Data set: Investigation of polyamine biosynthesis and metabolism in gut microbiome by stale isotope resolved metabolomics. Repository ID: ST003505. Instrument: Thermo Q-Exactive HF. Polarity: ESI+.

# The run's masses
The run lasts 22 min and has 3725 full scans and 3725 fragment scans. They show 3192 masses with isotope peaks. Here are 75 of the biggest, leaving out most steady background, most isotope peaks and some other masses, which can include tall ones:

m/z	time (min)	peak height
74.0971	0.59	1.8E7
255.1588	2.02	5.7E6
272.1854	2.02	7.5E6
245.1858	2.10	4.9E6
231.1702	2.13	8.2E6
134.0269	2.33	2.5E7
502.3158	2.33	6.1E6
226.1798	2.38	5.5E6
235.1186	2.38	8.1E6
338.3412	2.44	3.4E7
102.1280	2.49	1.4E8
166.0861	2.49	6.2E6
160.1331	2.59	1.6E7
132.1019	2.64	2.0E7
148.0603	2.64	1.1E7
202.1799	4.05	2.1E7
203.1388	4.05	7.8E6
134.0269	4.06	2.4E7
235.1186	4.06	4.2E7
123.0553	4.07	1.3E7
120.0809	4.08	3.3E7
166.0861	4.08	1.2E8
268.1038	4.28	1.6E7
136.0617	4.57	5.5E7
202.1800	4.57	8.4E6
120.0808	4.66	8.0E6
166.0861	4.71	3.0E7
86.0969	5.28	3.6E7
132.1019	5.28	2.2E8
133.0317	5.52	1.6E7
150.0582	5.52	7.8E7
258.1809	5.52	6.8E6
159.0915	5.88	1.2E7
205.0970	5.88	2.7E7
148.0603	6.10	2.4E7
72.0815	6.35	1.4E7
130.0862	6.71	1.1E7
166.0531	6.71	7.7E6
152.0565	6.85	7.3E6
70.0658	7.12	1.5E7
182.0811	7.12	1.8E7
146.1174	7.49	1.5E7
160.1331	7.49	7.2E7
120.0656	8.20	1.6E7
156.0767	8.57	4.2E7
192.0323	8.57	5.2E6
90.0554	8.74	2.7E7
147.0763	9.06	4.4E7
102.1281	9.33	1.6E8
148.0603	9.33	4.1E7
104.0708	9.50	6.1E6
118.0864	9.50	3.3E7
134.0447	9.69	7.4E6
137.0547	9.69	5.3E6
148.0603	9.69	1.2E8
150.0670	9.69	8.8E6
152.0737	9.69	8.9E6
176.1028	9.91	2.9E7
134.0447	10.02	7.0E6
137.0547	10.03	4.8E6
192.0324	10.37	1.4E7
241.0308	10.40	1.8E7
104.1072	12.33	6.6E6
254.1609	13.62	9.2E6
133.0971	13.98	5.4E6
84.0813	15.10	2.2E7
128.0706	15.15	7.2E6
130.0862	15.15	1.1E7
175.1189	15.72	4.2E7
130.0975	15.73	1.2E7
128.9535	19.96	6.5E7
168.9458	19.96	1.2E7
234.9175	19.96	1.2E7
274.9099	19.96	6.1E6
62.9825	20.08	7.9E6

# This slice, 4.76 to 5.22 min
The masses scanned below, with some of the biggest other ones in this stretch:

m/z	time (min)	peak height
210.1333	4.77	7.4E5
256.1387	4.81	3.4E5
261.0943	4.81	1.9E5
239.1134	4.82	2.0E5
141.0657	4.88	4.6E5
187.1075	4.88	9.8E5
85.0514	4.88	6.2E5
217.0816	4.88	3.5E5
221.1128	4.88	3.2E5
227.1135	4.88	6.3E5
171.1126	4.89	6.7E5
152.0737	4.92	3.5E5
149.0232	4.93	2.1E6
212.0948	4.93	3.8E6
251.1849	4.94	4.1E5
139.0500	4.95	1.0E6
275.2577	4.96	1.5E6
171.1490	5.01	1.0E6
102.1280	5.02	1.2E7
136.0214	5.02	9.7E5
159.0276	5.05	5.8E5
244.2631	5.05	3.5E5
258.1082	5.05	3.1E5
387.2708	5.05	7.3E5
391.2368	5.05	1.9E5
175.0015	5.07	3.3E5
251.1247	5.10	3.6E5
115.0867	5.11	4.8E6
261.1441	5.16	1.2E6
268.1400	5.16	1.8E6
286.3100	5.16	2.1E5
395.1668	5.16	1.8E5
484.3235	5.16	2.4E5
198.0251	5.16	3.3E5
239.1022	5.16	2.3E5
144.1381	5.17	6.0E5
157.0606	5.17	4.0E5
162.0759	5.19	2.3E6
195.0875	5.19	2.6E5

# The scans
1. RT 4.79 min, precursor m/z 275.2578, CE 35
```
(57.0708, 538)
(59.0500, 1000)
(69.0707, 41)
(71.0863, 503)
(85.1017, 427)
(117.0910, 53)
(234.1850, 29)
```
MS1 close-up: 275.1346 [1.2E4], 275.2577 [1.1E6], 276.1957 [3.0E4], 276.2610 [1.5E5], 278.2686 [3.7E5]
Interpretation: Likely formula C16H34O3 ([M+H]+, ion C16H35O3+). Confidence 0.99.
Assigned peaks: 57.0708 = C4H9+; 59.0500 = C3H7O+; 69.0707 = C5H9+; 71.0863 = C5H11+; 85.1017 = C6H13+; 117.0910 = C6H13O2+
Candidates for C16H34O3 [M+H]+, with the chance of each: 1-(1-decoxypropan-2-yloxy)propan-2-ol, CCCCCCCCCCOCC(C)OCC(C)O, p=11%; CC(C)CCCC(C)CCOCC(C)OCC(C)O (in silico), p=8%; other, p=81%

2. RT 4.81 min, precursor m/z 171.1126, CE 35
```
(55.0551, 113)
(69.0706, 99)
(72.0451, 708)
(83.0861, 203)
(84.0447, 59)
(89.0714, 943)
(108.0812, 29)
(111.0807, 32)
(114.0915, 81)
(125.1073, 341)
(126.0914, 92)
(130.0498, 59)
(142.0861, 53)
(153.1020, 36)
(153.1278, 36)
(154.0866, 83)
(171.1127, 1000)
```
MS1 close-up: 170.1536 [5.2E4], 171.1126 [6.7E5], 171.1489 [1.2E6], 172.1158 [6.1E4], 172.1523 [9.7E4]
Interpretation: The ion is C8H15N2O2+. Confidence 0.99.
Assigned peaks: 55.0551 = C4H7+; 69.0706 = C5H9+; 72.0451 = C3H6NO+ (loss of C5H9NO); 83.0861 = C6H11+ (loss of C2H4N2O2); 84.0447 = C4H6NO+ (loss of C4H9NO); 89.0714 = C3H9N2O+ (loss of C5H6O); 114.0915 = C6H12NO+ (loss of C2H3NO); 125.1073 = C7H13N2+ (loss of CH2O2); 126.0914 = C7H12NO+ (loss of CH3NO); 142.0861 = C7H12NO2+ (loss of CH3N); 154.0866 = C8H12NO2+ (loss of NH3); 171.1127 = C8H15N2O2+ (precursor)

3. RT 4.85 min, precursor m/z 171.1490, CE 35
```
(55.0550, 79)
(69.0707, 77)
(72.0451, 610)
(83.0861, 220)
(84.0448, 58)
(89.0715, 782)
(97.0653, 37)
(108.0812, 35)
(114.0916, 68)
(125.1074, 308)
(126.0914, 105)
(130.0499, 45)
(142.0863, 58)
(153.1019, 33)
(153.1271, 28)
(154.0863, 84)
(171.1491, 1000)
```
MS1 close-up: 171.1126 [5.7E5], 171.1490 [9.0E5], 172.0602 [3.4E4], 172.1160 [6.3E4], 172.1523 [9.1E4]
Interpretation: Tentatively 3-Cyclohexyl-1,1-dimethylurea, CN(C)C(=O)NC1CCCCC1 or a related isomer (C9H18N2O, [M+H]+). Confidence 0.55.
Assigned peaks: 55.0550 = C4H7+; 69.0707 = C5H9+; 72.0451 = C3H6NO+ (loss of C6H13N); 83.0861 = C6H11+ (loss of C3H8N2O); 84.0448 = C4H6NO+ (loss of C5H13N); 89.0715 = C3H9N2O+ (loss of C6H10); 97.0653 = C6H9O+ (loss of C3H10N2); 108.0812 = C7H10N+; 114.0916 = C6H12NO+ (loss of C3H7N); 125.1074 = C7H13N2+ (loss of C2H6O); 126.0914 = C7H12NO+ (loss of C2H7N); 171.1491 = C9H19N2O+ (precursor)
Candidates for C9H18N2O [M+H]+, with the chance of each: 3-Cyclohexyl-1,1-dimethylurea, CN(C)C(=O)NC1CCCCC1, p=31%; other, p=69%

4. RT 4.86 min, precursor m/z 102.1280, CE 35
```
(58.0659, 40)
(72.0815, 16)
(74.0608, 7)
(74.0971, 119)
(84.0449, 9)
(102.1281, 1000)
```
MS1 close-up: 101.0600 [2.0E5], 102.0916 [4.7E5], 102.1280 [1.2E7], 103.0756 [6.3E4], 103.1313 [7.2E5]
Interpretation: Likely Triethylamine, CCN(CC)CC (C6H15N, [M+H]+). Confidence 0.77. Class: Organonitrogen compounds.
Assigned peaks: 58.0659 = C3H8N+ (loss of C3H8); 72.0815 = C4H10N+ (loss of C2H6); 74.0971 = C4H12N+ (loss of C2H4); 102.1281 = C6H16N+ (precursor)
Candidates for C6H15N [M+H]+, with the chance of each: Triethylamine, CCN(CC)CC, p=77%; other, p=23%

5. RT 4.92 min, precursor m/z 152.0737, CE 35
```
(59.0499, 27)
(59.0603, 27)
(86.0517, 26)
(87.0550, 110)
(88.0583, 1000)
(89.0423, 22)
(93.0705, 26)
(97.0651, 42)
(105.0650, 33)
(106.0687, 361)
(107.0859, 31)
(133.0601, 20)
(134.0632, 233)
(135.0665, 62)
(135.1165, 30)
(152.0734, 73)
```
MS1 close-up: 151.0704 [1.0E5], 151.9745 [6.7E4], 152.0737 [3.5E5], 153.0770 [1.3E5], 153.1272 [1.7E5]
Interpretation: Neutral losses: H2O to 134.0632, CH2O2 to 106.0687, CH2O2 + H2O to 88.0583.

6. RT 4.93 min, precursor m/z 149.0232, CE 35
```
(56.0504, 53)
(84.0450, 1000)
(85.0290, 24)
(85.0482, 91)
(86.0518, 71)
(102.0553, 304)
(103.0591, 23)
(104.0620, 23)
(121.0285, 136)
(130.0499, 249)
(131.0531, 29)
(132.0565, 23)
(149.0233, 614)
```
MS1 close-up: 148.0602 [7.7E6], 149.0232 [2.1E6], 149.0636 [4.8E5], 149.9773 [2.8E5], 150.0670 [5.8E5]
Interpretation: Ion formula probably C8H5O3+. May be an in-source fragment. Some main peaks are unassigned, so the spectrum may be mixed.

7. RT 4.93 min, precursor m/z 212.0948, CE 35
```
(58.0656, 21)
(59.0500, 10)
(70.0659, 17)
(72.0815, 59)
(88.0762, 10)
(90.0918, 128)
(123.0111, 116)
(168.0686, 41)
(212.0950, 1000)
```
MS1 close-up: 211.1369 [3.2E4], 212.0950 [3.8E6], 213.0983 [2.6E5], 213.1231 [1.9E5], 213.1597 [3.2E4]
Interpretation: The ion is C7H18NO4S+. Confidence 1.00.
Assigned peaks: 58.0656 = C3H8N+; 59.0500 = C3H7O+; 70.0659 = C4H8N+; 72.0815 = C4H10N+; 88.0762 = C4H10NO+; 90.0918 = C4H12NO+; 123.0111 = C3H7O3S+ (loss of C4H11NO); 168.0686 = C5H14NO3S+ (loss of C2H4O); 212.0950 = C7H18NO4S+ (precursor)

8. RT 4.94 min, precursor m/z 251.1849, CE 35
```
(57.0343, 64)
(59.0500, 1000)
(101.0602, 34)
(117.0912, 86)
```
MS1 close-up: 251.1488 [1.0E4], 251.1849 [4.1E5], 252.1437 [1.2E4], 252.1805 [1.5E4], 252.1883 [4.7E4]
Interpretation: Tentatively Tetrapropylene glycol, CC(O)COC(C)COC(C)COC(C)CO or a related isomer (C12H26O5, [M+H]+). Confidence 0.51. Class: Organooxygen compounds.
Assigned peaks: 57.0343 = C3H5O+; 59.0500 = C3H7O+; 117.0912 = C6H13O2+
Candidates for C12H26O5 [M+H]+, with the chance of each: Tetrapropylene glycol, CC(O)COC(C)COC(C)COC(C)CO, p=32%; CC(O)COCC(C)OC(C)COCC(C)O, p=7%; 1-[2-[2-(2-hydroxypropoxy)propoxy]propoxy]propan-2-ol, CC(O)COCC(C)OCC(C)OCC(C)O, p=6%; 3-[3-[3-(3-hydroxypropoxy)propoxy]propoxy]propan-1-ol, OCCCOCCCOCCCOCCCO, p=4%; other, p=51%

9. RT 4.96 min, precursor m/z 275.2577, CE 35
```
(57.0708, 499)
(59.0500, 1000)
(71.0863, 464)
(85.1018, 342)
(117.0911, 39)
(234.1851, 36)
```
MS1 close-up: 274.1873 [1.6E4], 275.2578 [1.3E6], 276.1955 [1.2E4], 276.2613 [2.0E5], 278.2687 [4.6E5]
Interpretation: Likely formula C16H34O3 ([M+H]+, ion C16H35O3+). Confidence 0.99.
Assigned peaks: 57.0708 = C4H9+; 59.0500 = C3H7O+; 71.0863 = C5H11+; 85.1018 = C6H13+
Candidates for C16H34O3 [M+H]+, with the chance of each: 1-(1-decoxypropan-2-yloxy)propan-2-ol, CCCCCCCCCCOCC(C)OCC(C)O, p=11%; CC(C)CCCC(C)CCOCC(C)OCC(C)O (in silico), p=8%; other, p=81%

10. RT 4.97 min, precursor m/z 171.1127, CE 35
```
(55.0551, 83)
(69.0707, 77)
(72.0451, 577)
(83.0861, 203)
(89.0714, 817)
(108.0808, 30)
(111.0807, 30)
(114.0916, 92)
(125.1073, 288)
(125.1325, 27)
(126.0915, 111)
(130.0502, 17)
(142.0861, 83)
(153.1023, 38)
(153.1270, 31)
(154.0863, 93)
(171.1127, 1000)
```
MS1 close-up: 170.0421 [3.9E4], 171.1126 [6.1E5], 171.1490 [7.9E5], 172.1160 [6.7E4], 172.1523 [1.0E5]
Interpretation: The ion is C8H15N2O2+. Confidence 0.99.
Assigned peaks: 55.0551 = C4H7+; 69.0707 = C5H9+; 72.0451 = C3H6NO+ (loss of C5H9NO); 83.0861 = C6H11+ (loss of C2H4N2O2); 89.0714 = C3H9N2O+ (loss of C5H6O); 114.0916 = C6H12NO+ (loss of C2H3NO); 125.1073 = C7H13N2+ (loss of CH2O2); 126.0915 = C7H12NO+ (loss of CH3NO); 142.0861 = C7H12NO2+ (loss of CH3N); 153.1023 = C8H13N2O+ (loss of H2O); 154.0863 = C8H12NO2+ (loss of NH3); 171.1127 = C8H15N2O2+ (precursor)

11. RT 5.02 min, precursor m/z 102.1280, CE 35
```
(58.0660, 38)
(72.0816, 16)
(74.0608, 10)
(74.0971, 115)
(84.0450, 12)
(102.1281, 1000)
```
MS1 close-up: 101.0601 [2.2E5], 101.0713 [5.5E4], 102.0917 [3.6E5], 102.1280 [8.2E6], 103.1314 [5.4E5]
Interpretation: Likely Triethylamine, CCN(CC)CC (C6H15N, [M+H]+). Confidence 0.77. Class: Organonitrogen compounds.
Assigned peaks: 58.0660 = C3H8N+ (loss of C3H8); 72.0816 = C4H10N+ (loss of C2H6); 74.0971 = C4H12N+ (loss of C2H4); 102.1281 = C6H16N+ (precursor)
Candidates for C6H15N [M+H]+, with the chance of each: Triethylamine, CCN(CC)CC, p=77%; other, p=23%

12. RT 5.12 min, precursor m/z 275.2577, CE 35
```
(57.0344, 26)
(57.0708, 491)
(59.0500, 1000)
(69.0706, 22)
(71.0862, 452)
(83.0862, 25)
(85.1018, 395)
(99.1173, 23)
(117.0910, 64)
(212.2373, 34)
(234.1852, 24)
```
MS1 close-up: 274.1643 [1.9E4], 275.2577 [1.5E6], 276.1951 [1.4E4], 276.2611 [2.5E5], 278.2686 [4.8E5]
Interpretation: Likely formula C16H34O3 ([M+H]+, ion C16H35O3+). Confidence 0.99.
Assigned peaks: 57.0708 = C4H9+; 59.0500 = C3H7O+; 71.0862 = C5H11+; 85.1018 = C6H13+; 117.0910 = C6H13O2+
Candidates for C16H34O3 [M+H]+, with the chance of each: 1-(1-decoxypropan-2-yloxy)propan-2-ol, CCCCCCCCCCOCC(C)OCC(C)O, p=11%; CC(C)CCCC(C)CCOCC(C)OCC(C)O (in silico), p=8%; other, p=81%

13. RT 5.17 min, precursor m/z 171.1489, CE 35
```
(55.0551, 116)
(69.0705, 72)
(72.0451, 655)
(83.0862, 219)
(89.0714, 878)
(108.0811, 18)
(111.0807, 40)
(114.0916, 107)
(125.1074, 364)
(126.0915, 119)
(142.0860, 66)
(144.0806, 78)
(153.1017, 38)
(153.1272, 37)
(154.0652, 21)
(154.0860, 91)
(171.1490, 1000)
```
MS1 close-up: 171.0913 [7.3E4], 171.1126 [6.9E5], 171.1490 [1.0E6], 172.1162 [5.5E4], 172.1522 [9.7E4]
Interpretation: Likely formula C9H18N2O ([M+H]+, ion C9H19N2O+). Confidence 0.91.
Assigned peaks: 55.0551 = C4H7+; 69.0705 = C5H9+; 72.0451 = C3H6NO+ (loss of C6H13N); 83.0862 = C6H11+ (loss of C3H8N2O); 89.0714 = C3H9N2O+ (loss of C6H10); 111.0807 = C7H11O+ (loss of C2H8N2); 114.0916 = C6H12NO+ (loss of C3H7N); 125.1074 = C7H13N2+ (loss of C2H6O); 126.0915 = C7H12NO+ (loss of C2H7N); 171.1490 = C9H19N2O+ (precursor)
Candidates for C9H18N2O [M+H]+, with the chance of each: 3-Cyclohexyl-1,1-dimethylurea, CN(C)C(=O)NC1CCCCC1, p=17%; other, p=83%

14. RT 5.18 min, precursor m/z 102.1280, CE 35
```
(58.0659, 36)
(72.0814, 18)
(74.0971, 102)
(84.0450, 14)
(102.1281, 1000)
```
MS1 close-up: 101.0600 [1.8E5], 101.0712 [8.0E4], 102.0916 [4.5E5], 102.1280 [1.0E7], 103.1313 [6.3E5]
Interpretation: Likely Triethylamine, CCN(CC)CC (C6H15N, [M+H]+). Confidence 0.77. Class: Organonitrogen compounds.
Assigned peaks: 58.0659 = C3H8N+ (loss of C3H8); 72.0814 = C4H10N+ (loss of C2H6); 74.0971 = C4H12N+ (loss of C2H4); 102.1281 = C6H16N+ (precursor)
Candidates for C6H15N [M+H]+, with the chance of each: Triethylamine, CCN(CC)CC, p=77%; other, p=23%

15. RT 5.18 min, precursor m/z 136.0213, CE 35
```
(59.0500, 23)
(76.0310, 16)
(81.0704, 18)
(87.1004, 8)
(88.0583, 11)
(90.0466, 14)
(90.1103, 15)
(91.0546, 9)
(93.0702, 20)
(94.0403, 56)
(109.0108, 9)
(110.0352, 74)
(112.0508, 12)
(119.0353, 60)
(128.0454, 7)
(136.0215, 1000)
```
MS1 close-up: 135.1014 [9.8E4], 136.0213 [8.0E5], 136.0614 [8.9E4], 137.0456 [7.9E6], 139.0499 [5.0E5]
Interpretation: Ion formula probably C7H6NS+. The call may need more than this one scan.

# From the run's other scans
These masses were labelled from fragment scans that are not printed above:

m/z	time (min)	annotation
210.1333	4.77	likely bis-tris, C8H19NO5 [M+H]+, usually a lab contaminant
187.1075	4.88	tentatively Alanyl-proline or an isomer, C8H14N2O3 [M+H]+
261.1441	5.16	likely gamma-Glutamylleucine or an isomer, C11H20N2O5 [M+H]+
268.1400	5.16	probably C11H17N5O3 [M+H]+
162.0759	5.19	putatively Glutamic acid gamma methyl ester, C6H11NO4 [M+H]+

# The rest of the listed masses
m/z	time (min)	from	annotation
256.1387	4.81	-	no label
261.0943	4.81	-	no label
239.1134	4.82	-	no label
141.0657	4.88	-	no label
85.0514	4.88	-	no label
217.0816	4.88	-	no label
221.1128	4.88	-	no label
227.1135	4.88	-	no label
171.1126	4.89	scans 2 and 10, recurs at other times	C8H15N2O2+ (perhaps background, or a peak's tail)
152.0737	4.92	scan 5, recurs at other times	no label (perhaps background, or a peak's tail)
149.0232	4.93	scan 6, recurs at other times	tentatively C8H5O3+ (the spectrum may be mixed) (perhaps background, or a peak's tail)
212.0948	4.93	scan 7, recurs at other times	C7H18NO4S+ (perhaps background, or a peak's tail)
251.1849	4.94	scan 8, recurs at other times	tentatively Tetrapropylene glycol or an isomer, C12H26O5 [M+H]+, usually a lab contaminant (perhaps background, or a peak's tail)
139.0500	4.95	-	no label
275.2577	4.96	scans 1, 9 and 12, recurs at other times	probably C16H34O3 [M+H]+ (perhaps background, or a peak's tail)
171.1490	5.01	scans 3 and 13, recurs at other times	tentatively 3-Cyclohexyl-1,1-dimethylurea or an isomer, C9H18N2O [M+H]+ (perhaps background, or a peak's tail)
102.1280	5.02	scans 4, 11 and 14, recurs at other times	likely Triethylamine, C6H15N [M+H]+, usually a lab contaminant (perhaps background, or a peak's tail)
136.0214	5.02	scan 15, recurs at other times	tentatively C7H6NS+ (perhaps background, or a peak's tail)
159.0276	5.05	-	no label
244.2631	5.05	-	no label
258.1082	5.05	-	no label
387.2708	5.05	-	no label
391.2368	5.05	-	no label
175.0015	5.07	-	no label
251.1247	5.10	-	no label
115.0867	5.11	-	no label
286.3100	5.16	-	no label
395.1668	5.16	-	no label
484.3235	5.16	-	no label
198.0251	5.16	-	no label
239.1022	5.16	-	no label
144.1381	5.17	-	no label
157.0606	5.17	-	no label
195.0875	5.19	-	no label